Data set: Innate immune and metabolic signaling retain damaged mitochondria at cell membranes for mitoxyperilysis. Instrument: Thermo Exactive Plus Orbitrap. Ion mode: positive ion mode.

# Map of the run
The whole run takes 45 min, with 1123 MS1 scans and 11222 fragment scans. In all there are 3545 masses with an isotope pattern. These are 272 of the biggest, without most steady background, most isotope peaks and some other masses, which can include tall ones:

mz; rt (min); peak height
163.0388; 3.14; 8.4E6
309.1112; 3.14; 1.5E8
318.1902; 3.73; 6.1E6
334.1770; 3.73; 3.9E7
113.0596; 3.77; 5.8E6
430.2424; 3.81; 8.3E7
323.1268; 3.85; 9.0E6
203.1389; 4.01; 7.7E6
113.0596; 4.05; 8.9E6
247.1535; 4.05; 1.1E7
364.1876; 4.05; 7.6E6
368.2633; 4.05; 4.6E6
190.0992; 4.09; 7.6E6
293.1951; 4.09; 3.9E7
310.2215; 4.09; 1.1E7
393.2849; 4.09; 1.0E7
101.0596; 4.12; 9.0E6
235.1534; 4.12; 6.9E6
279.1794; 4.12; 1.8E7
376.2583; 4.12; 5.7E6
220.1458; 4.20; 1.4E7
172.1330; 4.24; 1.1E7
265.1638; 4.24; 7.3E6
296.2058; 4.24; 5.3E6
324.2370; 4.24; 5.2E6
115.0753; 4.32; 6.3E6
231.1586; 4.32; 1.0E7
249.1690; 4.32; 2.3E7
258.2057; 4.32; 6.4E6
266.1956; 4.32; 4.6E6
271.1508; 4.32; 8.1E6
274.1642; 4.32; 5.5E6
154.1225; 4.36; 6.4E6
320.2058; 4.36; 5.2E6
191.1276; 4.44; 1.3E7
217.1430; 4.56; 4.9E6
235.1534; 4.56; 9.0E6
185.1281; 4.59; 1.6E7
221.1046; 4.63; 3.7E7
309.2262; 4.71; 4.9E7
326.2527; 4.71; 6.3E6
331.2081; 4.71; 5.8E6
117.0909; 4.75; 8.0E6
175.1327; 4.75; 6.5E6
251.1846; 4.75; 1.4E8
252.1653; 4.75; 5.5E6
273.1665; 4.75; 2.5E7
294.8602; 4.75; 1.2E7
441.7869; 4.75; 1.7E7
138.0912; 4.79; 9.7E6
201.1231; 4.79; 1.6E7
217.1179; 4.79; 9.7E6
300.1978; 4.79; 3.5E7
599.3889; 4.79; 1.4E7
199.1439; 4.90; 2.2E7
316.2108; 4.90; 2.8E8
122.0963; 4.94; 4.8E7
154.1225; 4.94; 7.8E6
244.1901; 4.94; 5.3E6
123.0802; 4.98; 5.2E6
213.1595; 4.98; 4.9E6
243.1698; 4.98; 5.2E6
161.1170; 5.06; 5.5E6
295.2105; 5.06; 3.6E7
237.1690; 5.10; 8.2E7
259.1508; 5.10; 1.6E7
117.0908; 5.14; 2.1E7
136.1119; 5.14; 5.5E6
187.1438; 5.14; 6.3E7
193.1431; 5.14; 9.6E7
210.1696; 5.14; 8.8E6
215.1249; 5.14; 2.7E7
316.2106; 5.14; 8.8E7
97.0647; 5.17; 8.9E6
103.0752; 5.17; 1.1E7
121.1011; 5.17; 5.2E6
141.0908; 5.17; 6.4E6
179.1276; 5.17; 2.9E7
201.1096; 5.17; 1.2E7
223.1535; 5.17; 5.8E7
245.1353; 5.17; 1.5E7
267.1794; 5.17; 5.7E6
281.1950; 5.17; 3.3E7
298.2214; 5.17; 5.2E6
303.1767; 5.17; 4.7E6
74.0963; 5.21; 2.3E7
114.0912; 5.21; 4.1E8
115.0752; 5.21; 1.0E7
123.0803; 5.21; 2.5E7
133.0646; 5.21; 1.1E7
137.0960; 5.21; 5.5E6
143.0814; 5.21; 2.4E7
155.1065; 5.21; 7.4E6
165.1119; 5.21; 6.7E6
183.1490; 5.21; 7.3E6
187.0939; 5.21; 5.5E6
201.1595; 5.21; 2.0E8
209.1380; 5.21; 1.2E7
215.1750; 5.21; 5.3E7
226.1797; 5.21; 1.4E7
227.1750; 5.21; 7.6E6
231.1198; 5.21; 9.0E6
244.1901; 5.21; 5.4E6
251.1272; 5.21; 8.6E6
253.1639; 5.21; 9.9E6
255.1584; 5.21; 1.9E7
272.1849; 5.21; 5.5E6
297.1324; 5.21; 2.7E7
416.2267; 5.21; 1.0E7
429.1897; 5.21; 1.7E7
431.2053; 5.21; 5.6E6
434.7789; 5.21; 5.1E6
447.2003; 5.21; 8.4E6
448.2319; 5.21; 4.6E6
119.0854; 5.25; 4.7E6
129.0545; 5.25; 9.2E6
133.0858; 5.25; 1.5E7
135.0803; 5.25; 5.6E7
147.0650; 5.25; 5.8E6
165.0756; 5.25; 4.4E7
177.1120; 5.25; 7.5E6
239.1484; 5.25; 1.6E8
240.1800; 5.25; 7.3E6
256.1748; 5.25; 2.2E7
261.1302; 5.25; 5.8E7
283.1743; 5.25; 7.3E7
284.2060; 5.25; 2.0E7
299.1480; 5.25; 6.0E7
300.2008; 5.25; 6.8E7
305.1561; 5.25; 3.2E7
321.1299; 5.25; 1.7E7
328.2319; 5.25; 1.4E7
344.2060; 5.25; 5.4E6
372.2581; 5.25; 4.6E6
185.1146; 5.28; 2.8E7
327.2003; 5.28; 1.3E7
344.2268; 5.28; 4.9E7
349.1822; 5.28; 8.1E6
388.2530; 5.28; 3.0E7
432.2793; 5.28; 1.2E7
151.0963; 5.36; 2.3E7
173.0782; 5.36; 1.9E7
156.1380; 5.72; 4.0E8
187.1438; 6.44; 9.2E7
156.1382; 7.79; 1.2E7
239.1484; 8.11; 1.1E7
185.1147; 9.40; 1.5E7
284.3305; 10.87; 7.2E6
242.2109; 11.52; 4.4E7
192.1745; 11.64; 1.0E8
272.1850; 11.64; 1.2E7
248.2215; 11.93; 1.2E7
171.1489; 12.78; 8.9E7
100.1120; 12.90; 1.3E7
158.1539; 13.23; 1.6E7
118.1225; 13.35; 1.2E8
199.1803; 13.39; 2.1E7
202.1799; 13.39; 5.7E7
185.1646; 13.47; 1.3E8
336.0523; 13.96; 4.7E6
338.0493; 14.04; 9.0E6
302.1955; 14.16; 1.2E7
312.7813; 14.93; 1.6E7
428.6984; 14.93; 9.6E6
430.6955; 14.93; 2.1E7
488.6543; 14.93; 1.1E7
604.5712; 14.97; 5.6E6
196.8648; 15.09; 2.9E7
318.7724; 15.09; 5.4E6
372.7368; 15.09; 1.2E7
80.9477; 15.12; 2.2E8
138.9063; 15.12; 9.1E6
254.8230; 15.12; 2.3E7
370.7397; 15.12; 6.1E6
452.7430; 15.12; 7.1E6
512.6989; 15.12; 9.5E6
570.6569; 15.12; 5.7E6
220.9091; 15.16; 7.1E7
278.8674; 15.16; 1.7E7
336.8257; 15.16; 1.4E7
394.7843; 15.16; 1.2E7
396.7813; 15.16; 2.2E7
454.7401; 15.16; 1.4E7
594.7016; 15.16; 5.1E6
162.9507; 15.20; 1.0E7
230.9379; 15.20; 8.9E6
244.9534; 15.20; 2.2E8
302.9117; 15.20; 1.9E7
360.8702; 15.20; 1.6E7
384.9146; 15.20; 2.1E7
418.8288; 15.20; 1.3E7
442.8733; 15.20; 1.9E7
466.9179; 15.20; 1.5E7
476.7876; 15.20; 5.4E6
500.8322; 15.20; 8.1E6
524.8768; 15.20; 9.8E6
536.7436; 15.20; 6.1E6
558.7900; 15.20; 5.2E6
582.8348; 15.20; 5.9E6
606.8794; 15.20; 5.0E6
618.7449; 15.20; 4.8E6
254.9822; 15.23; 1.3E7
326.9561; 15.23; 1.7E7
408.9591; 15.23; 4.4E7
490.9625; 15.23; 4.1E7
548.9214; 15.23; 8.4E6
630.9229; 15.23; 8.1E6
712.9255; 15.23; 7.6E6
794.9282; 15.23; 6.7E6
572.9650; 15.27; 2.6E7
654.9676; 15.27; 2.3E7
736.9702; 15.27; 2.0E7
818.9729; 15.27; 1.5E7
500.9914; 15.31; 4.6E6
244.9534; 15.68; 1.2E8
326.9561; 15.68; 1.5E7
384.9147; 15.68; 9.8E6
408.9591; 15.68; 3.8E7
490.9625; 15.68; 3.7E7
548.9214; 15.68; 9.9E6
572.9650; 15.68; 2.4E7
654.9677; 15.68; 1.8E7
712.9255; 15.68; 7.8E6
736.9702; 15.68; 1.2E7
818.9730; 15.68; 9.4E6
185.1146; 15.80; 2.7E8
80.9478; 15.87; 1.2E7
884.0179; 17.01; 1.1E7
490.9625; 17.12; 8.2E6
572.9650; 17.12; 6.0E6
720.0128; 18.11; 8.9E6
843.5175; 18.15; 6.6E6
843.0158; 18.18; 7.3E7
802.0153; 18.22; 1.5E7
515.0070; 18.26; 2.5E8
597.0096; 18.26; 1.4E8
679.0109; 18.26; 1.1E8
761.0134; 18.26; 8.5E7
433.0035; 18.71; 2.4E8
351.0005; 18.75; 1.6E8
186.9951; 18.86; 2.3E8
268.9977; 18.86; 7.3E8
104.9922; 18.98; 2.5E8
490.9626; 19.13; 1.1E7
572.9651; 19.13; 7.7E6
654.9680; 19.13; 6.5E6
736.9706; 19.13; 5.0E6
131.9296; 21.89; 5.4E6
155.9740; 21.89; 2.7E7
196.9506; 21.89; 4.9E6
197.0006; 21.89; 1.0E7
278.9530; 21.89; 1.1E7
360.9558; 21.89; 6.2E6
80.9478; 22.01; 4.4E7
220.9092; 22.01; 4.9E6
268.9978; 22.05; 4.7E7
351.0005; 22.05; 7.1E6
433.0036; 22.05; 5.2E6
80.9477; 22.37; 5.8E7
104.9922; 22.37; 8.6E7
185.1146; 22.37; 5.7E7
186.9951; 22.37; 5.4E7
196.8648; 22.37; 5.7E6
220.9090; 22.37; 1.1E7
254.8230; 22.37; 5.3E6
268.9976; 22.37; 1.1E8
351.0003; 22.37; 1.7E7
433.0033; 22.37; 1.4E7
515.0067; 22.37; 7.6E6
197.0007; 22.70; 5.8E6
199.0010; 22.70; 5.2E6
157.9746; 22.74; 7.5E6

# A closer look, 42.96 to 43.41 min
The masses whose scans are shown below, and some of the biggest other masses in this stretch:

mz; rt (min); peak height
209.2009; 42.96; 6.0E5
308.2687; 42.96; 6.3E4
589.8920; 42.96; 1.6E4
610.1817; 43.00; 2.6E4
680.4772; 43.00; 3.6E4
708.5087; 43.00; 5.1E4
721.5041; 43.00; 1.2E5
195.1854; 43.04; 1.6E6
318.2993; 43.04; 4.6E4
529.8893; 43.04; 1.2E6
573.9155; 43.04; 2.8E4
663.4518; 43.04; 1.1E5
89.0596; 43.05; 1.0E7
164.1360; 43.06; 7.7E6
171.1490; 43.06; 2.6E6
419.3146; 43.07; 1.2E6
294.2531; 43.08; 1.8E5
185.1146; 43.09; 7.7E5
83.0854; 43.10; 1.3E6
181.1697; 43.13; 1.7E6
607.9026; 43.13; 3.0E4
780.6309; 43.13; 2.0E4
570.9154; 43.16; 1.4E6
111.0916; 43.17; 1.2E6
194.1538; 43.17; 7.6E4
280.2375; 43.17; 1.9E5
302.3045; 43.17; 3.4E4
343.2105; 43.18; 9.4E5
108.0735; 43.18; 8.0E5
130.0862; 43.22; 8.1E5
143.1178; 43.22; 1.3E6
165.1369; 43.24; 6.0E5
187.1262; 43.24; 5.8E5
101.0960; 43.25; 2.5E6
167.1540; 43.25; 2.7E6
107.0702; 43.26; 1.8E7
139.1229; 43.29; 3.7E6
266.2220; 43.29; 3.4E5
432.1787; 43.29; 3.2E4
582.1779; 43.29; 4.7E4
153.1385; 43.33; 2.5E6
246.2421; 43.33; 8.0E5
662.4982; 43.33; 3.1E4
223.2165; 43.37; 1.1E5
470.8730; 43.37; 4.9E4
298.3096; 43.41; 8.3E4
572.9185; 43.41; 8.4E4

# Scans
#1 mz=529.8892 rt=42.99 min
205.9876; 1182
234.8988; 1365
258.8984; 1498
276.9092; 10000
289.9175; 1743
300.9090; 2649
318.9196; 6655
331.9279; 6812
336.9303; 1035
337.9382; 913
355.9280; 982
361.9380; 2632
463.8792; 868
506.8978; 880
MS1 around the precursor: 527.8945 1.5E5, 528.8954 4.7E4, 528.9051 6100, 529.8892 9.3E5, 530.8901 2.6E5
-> Likely inorganic or metal-containing ion. Confidence 0.80.

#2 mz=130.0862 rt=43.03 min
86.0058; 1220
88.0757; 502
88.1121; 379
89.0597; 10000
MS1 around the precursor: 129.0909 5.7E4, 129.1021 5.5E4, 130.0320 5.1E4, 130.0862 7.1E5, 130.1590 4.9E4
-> Ion formula C6H12NO2+; adduct and structure open. Confidence 0.98.
Assigned peaks:
- m/z 88.0757 C4H10NO+ (loss of C2H2O)
- m/z 89.0597 C4H9O2+ (loss of C2H3N)

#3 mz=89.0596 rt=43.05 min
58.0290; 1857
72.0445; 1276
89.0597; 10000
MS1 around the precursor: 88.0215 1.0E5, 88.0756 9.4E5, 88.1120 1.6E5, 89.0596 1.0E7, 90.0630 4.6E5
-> Ion formula C4H9O2+; adduct and structure open. May be an in-source fragment.

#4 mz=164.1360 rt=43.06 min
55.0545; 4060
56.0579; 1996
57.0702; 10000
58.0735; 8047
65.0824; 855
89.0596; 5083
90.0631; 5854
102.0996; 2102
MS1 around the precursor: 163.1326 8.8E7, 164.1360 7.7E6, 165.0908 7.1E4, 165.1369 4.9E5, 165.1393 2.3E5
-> Unassigned.

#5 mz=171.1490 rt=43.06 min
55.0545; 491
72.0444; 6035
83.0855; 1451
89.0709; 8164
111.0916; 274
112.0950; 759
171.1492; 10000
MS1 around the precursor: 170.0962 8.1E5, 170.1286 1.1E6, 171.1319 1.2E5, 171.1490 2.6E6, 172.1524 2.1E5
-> C9H19N2O+; most likely C9H18N2O as [M+H]+. No structure assigned. Confidence 0.91.
Assigned peaks:
- m/z 55.0545 C4H7+
- m/z 72.0444 C3H6NO+ (loss of C6H13N)
- m/z 83.0855 C6H11+ (loss of C3H8N2O)
- m/z 89.0709 C3H9N2O+ (loss of C6H10)
- m/z 171.1492 precursor
Possible structures for C9H18N2O [M+H]+ (probability):
- 3-Cyclohexyl-1,1-dimethylurea, CN(C)C(=O)NC1CCCCC1: 0.28
- not listed: 0.72

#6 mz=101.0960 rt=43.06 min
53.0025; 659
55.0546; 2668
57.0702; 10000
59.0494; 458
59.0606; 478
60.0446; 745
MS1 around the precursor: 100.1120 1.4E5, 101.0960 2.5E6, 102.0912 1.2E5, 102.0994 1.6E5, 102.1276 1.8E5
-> C6H13O+; most likely C6H12O as [M+H]+. No structure assigned. Confidence 0.91. Class: Organooxygen compounds.
Assigned peaks:
- m/z 55.0546 C4H7+ (loss of C2H6O)
- m/z 57.0702 C4H9+ (loss of C2H4O)
- m/z 59.0494 C3H7O+ (loss of C3H6)
Possible structures (probability):
- n-Butyl vinyl ether, C=COCCCC as [M+H]+: 0.16
- 2-Butoxyethanol, CCCCOCCO as [M+H-H2O]+: 0.04
- 1-ethenoxy-2-methylpropane, C=COCC(C)C as [M+H]+: 0.04
- 3-methylpentanal, CCC(C)CC=O as [M+H]+: 0.03
- 3,3-Dimethylbutyraldehyde, CC(C)(C)CC=O as [M+H]+: 0.03
- not listed: 0.70

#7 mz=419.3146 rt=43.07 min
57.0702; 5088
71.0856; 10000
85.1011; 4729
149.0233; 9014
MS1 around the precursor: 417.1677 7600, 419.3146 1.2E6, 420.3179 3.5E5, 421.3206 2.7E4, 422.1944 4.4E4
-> The ion is best explained as C26H43O4+.
Assigned peaks:
- m/z 57.0702 C4H9+
- m/z 71.0856 C5H11+
- m/z 85.1011 C6H13+
- m/z 149.0233 C8H5O3+

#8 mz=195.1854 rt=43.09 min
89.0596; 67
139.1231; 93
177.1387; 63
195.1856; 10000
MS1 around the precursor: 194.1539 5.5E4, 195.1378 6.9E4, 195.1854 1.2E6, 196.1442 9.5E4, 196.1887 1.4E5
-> Tentative composition C12H23N2+. A better scan would help confirm this.

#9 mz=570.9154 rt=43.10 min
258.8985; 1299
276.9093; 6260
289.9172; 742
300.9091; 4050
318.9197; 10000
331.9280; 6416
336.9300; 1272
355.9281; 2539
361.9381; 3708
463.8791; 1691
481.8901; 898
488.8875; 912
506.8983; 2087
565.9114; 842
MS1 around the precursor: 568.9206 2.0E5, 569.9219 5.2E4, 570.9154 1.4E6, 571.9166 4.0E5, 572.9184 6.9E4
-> Likely inorganic or metal-containing ion. Confidence 0.80.

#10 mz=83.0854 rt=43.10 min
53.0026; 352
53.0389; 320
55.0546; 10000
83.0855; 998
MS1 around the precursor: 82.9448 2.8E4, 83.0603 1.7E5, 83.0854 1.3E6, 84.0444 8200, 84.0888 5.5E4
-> Ion formula C6H11+; adduct and structure open. Confidence 0.99.
Assigned peaks:
- m/z 55.0546 C4H7+ (loss of C2H4)
- m/z 83.0855 precursor

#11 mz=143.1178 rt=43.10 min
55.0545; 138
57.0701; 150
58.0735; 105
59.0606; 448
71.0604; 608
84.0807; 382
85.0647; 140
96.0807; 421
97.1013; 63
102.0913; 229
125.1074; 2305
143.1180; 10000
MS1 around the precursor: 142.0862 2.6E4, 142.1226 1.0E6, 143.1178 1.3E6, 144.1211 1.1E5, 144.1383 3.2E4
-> Ion formula C7H15N2O+; adduct and structure open. Confidence 0.92.
Assigned peaks:
- m/z 55.0545 C4H7+ (loss of C3H8N2O)
- m/z 57.0701 C4H9+ (loss of C3H6N2O)
- m/z 59.0606 C2H7N2+ (loss of C5H8O)
- m/z 71.0604 C3H7N2+ (loss of C4H8O)
- m/z 84.0807 C5H10N+ (loss of C2H5NO)
- m/z 85.0647 C5H9O+ (loss of C2H6N2)
- m/z 96.0807 C6H10N+ (loss of CH5NO)
- m/z 102.0913 C5H12NO+ (loss of C2H3N)
- m/z 125.1074 C7H13N2+ (loss of H2O)
- m/z 143.1180 precursor

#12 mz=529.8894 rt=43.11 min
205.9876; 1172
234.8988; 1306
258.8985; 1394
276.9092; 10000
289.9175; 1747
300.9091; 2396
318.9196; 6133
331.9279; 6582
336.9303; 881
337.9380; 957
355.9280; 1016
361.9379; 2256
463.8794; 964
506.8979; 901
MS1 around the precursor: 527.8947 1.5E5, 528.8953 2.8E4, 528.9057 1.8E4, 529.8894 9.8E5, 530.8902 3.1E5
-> Likely inorganic or metal-containing ion. Confidence 0.80.

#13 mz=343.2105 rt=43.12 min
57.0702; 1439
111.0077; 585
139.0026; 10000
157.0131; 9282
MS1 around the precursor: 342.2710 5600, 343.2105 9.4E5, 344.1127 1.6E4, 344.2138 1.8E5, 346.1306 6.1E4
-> Tentatively tributyl (Z)-prop-1-ene-1,2,3-tricarboxylate, CCCCOC(=O)C=C(CC(=O)OCCCC)C(=O)OCCCC or a related isomer (C18H30O6, [M+H]+). Confidence 0.53. Class: Carboxylic acids and derivatives.
Assigned peaks:
- m/z 57.0702 C4H9+
- m/z 111.0077 C5H3O3+
- m/z 157.0131 C6H5O5+

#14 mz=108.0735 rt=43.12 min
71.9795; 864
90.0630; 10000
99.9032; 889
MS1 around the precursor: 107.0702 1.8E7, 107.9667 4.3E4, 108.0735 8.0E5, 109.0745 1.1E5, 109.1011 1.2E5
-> Tentative composition C4H11O3+. What was isolated is the M+1 isotope of that ion.

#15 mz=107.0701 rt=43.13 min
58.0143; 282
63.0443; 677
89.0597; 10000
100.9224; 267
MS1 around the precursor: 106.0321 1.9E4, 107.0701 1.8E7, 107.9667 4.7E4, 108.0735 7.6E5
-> Ion formula C4H11O3+; adduct and structure open. Confidence 1.00.
Assigned peaks:
- m/z 63.0443 C2H7O2+ (loss of C2H4O)
- m/z 89.0597 C4H9O2+ (loss of H2O)
Possible structures for C4H10O3 [M+H]+ (probability):
- Diethylene glycol, OCCOCCO: 0.21
- 1,2,4-Butanetriol, OCCC(O)CO: 0.08
- 3-methoxypropane-1,2-diol, COCC(O)CO: 0.04
- not listed: 0.67

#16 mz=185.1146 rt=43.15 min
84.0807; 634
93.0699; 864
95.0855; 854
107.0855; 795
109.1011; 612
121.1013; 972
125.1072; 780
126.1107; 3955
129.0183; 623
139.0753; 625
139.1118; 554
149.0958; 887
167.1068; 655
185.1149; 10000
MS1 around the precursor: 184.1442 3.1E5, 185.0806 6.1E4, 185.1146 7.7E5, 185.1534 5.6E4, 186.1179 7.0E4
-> By mass alone: 139.0753 C8H11O2+, 125.1072 C7H13N2+.

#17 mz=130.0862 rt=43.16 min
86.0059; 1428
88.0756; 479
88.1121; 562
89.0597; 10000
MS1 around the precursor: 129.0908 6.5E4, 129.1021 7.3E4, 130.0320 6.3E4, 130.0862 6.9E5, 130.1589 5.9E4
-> Ion formula C6H12NO2+; adduct and structure open. Confidence 0.98.
Assigned peaks:
- m/z 88.0756 C4H10NO+ (loss of C2H2O)
- m/z 89.0597 C4H9O2+ (loss of C2H3N)

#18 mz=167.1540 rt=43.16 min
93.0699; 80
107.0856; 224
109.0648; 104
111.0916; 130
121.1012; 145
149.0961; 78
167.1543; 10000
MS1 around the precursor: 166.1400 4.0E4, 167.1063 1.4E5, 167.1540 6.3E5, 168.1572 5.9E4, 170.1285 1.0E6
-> Ion formula C10H19N2+; adduct and structure open. Confidence 0.98.
Assigned peaks:
- m/z 93.0699 C7H9+ (loss of C3H10N2)
- m/z 107.0856 C8H11+ (loss of C2H8N2)
- m/z 111.0916 C6H11N2+ (loss of C4H8)
- m/z 121.1012 C9H13+ (loss of CH6N2)
- m/z 167.1543 precursor

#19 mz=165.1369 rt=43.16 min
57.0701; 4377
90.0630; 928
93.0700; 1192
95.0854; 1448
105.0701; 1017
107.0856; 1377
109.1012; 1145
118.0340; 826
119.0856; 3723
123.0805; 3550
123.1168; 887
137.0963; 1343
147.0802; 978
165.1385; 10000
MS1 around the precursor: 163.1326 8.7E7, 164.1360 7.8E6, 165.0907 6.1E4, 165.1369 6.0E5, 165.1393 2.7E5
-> By mass alone: 123.1168 C9H15+, 119.0856 C9H11+, 109.1012 C8H13+, 107.0856 C8H11+, 105.0701 C8H9+, 95.0854 C7H11+, 93.0700 C7H9+, 57.0701 C4H9+.

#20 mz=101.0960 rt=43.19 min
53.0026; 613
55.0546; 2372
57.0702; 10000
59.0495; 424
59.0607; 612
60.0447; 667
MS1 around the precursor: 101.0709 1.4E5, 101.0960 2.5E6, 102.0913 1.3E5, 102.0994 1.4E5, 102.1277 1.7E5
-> C6H13O+; most likely C6H12O as [M+H]+. No structure assigned. Confidence 0.91. Class: Organooxygen compounds.
Assigned peaks:
- m/z 55.0546 C4H7+ (loss of C2H6O)
- m/z 57.0702 C4H9+ (loss of C2H4O)
- m/z 59.0495 C3H7O+ (loss of C3H6)
Possible structures (probability):
- n-Butyl vinyl ether, C=COCCCC as [M+H]+: 0.16
- 2-Butoxyethanol, CCCCOCCO as [M+H-H2O]+: 0.04
- 1-ethenoxy-2-methylpropane, C=COCC(C)C as [M+H]+: 0.04
- 3-methylpentanal, CCC(C)CC=O as [M+H]+: 0.03
- 3,3-Dimethylbutyraldehyde, CC(C)(C)CC=O as [M+H]+: 0.03
- not listed: 0.70

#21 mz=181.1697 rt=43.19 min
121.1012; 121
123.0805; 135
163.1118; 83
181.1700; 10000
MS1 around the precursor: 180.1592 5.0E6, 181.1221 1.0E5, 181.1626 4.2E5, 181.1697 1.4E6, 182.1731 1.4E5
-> Ion formula C11H21N2+; adduct and structure open. A better scan would help confirm this.

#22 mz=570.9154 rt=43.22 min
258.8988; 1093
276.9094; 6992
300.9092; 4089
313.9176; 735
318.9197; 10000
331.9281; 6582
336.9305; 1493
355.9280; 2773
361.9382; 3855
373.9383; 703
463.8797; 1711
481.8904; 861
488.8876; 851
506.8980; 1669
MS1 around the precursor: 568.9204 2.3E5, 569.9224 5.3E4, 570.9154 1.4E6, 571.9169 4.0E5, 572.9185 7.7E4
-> Likely inorganic or metal-containing ion. Confidence 0.80.

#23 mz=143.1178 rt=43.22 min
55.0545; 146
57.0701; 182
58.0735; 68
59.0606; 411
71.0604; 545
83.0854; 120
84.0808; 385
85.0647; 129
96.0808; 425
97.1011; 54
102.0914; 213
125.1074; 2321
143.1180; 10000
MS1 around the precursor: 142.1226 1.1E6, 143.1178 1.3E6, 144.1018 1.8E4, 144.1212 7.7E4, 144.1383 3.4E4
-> Ion formula C7H15N2O+; adduct and structure open. Confidence 0.92.
Assigned peaks:
- m/z 55.0545 C4H7+ (loss of C3H8N2O)
- m/z 57.0701 C4H9+ (loss of C3H6N2O)
- m/z 59.0606 C2H7N2+ (loss of C5H8O)
- m/z 71.0604 C3H7N2+ (loss of C4H8O)
- m/z 83.0854 C6H11+ (loss of CH4N2O)
- m/z 84.0808 C5H10N+ (loss of C2H5NO)
- m/z 85.0647 C5H9O+ (loss of C2H6N2)
- m/z 96.0808 C6H10N+ (loss of CH5NO)
- m/z 102.0914 C5H12NO+ (loss of C2H3N)
- m/z 125.1074 C7H13N2+ (loss of H2O)
- m/z 143.1180 precursor

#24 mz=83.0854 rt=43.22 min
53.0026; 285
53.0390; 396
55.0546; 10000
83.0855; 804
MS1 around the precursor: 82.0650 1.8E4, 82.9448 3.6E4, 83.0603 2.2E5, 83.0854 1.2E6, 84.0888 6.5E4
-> Ion formula C6H11+; adduct and structure open. Confidence 0.99.
Assigned peaks:
- m/z 55.0546 C4H7+ (loss of C2H4)
- m/z 83.0855 precursor

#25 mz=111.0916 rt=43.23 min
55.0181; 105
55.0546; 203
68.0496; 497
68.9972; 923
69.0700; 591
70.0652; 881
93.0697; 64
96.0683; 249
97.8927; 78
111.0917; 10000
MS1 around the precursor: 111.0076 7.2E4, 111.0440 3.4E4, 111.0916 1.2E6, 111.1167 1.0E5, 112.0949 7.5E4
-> Ion formula C6H11N2+; adduct and structure open. Confidence 0.97.
Assigned peaks:
- m/z 55.0546 C4H7+ (loss of C2H4N2)
- m/z 68.0496 C4H6N+ (loss of C2H5N)
- m/z 69.0700 C5H9+ (loss of CH2N2)
- m/z 70.0652 C4H8N+ (loss of C2H3N)
- m/z 111.0917 precursor

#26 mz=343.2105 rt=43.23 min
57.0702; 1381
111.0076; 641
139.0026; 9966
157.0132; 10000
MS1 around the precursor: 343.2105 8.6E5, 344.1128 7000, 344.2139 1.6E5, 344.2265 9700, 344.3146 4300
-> Tentatively tributyl (Z)-prop-1-ene-1,2,3-tricarboxylate, CCCCOC(=O)C=C(CC(=O)OCCCC)C(=O)OCCCC or a related isomer (C18H30O6, [M+H]+). Confidence 0.53. Class: Carboxylic acids and derivatives.
Assigned peaks:
- m/z 57.0702 C4H9+
- m/z 111.0076 C5H3O3+
- m/z 157.0132 C6H5O5+

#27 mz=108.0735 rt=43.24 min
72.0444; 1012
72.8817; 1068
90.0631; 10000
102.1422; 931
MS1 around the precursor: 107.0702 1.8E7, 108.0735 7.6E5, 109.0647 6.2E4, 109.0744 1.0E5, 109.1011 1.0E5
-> Tentative composition C4H11O3+. What was isolated is the M+1 isotope of that ion.

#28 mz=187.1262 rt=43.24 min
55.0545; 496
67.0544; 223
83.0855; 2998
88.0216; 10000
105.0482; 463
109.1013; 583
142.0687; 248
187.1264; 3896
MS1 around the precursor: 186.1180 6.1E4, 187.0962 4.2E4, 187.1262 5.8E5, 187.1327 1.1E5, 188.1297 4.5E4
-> [M+H]+ of C9H18N2S, probably 3-cyclohexyl-1,1-dimethylthiourea, CN(C)C(=S)NC1CCCCC1. Confidence 0.75.
Assigned peaks:
- m/z 55.0545 C4H7+
- m/z 83.0855 C6H11+ (piece *C1CCCCC1)
- m/z 88.0216 C3H6NS+ (loss of C6H13N)
- m/z 105.0482 C3H9N2S+ (loss of C6H10)
- m/z 109.1013 C8H13+ (loss of CH6N2S)
- m/z 187.1264 precursor
Possible structures for C9H18N2S [M+H]+ (probability):
- 3-cyclohexyl-1,1-dimethylthiourea, CN(C)C(=S)NC1CCCCC1: 0.75
- not listed: 0.25

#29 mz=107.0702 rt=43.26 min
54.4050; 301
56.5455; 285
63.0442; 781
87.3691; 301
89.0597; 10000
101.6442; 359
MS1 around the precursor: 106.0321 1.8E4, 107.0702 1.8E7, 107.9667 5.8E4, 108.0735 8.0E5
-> [M+H]+ of C4H10O3, probably Diethylene glycol, OCCOCCO. Confidence 0.71. Class: Organooxygen compounds.
Assigned peaks:
- m/z 63.0442 C2H7O2+ (loss of C2H4O)
- m/z 89.0597 C4H9O2+ (loss of H2O)
Possible structures for C4H10O3 [M+H]+ (probability):
- Diethylene glycol, OCCOCCO: 0.71
- not listed: 0.29

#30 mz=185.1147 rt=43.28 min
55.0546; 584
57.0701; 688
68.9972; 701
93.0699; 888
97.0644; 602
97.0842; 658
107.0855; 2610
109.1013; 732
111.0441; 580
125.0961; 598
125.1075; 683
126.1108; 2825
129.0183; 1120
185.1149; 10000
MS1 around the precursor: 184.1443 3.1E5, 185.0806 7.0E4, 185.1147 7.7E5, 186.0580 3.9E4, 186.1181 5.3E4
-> By mass alone: 125.1075 C7H13N2+, 111.0441 C6H7O2+, 57.0701 C4H9+.

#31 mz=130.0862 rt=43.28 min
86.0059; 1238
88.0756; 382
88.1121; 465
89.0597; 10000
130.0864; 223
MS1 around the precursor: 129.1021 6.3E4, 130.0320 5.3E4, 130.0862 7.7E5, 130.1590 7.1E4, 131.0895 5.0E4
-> Ion formula C6H12NO2+; adduct and structure open. Confidence 0.98.
Assigned peaks:
- m/z 89.0597 C4H9O2+ (loss of C2H3N)
- m/z 130.0864 precursor

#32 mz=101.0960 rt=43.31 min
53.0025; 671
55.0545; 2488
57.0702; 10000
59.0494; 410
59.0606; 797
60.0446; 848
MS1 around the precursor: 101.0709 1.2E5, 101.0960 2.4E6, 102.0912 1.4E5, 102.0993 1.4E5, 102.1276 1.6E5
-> C6H13O+; most likely C6H12O as [M+H]+. No structure assigned. Confidence 0.91.
Assigned peaks:
- m/z 55.0545 C4H7+ (loss of C2H6O)
- m/z 57.0702 C4H9+ (loss of C2H4O)
- m/z 59.0494 C3H7O+ (loss of C3H6)
Possible structures (probability):
- n-Butyl vinyl ether, C=COCCCC as [M+H]+: 0.16
- 2-Butoxyethanol, CCCCOCCO as [M+H-H2O]+: 0.04
- 1-ethenoxy-2-methylpropane, C=COCC(C)C as [M+H]+: 0.04
- 3-methylpentanal, CCC(C)CC=O as [M+H]+: 0.03
- 3,3-Dimethylbutyraldehyde, CC(C)(C)CC=O as [M+H]+: 0.03
- not listed: 0.70

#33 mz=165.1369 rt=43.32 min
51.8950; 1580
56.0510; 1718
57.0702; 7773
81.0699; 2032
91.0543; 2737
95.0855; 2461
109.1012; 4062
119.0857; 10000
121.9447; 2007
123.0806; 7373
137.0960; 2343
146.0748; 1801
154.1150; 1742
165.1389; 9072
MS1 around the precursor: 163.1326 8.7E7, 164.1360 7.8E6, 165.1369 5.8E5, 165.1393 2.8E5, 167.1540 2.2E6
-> By mass alone: 119.0857 C9H11+, 109.1012 C8H13+, 95.0855 C7H11+, 91.0543 C7H7+, 81.0699 C6H9+, 57.0702 C4H9+. Commonly read as 91.0543 (benzyl or tropylium), though other structures fit.

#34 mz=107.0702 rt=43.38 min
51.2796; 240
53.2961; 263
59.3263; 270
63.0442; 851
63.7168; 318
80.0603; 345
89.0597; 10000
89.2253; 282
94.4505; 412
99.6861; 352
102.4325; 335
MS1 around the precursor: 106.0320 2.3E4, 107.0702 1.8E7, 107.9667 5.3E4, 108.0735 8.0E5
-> Ion formula C4H11O3+; adduct and structure open. Confidence 1.00.
Assigned peaks:
- m/z 63.0442 C2H7O2+ (loss of C2H4O)
- m/z 89.0597 C4H9O2+ (loss of H2O)
Possible structures for C4H10O3 [M+H]+ (probability):
- Diethylene glycol, OCCOCCO: 0.30
- 1,2,4-Butanetriol, OCCC(O)CO: 0.09
- 3-methoxypropane-1,2-diol, COCC(O)CO: 0.04
- not listed: 0.57

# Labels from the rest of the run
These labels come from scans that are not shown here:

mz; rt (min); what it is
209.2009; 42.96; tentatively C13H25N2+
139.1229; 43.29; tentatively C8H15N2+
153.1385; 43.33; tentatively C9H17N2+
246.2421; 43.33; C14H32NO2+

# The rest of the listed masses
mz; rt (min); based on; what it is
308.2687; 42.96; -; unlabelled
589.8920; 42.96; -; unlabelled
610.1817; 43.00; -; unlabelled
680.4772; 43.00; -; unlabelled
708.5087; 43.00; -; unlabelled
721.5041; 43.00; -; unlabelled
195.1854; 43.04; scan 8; tentatively C12H23N2+
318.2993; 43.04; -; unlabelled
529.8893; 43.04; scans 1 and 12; probably an inorganic or metal-containing ion
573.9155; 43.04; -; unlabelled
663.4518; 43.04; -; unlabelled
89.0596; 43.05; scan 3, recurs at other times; probably C4H9O2+ (perhaps background, or a peak's tail)
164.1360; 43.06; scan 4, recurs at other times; unlabelled (perhaps background, or a peak's tail)
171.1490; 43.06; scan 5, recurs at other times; probably C9H18N2O [M+H]+ (perhaps background, or a peak's tail)
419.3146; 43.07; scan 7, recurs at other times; C26H43O4+ (perhaps background, or a peak's tail)
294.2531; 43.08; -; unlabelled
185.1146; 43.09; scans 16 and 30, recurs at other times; unlabelled (perhaps background, or a peak's tail)
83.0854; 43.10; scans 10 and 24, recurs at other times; C6H11+ (perhaps background, or a peak's tail)
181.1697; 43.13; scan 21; probably C11H21N2+
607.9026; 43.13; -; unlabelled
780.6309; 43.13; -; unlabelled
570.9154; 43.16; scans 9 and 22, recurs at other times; probably an inorganic or metal-containing ion (perhaps background, or a peak's tail)
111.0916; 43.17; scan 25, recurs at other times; C6H11N2+ (perhaps background, or a peak's tail)
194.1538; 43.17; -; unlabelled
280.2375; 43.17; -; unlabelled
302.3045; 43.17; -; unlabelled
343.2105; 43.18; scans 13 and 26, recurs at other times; tentatively tributyl (Z)-prop-1-ene-1,2,3-tricarboxylate or an isomer, C18H30O6 [M+H]+, usually a lab contaminant (perhaps background, or a peak's tail)
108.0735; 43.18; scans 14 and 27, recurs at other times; perhaps an isotope peak of C4H11O3+ (perhaps background, or a peak's tail)
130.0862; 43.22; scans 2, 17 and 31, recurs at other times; C6H12NO2+ (perhaps background, or a peak's tail)
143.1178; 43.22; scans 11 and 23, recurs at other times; C7H15N2O+ (perhaps background, or a peak's tail)
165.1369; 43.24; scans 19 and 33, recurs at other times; unlabelled (perhaps background, or a peak's tail)
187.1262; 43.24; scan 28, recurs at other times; likely 3-cyclohexyl-1,1-dimethylthiourea, C9H18N2S [M+H]+ (perhaps background, or a peak's tail)
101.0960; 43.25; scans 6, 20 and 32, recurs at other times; probably C6H12O [M+H]+ (perhaps background, or a peak's tail)
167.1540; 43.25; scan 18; C10H19N2+
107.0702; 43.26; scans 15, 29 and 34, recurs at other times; likely Diethylene glycol, C4H10O3 [M+H]+, usually a lab contaminant (perhaps background, or a peak's tail)
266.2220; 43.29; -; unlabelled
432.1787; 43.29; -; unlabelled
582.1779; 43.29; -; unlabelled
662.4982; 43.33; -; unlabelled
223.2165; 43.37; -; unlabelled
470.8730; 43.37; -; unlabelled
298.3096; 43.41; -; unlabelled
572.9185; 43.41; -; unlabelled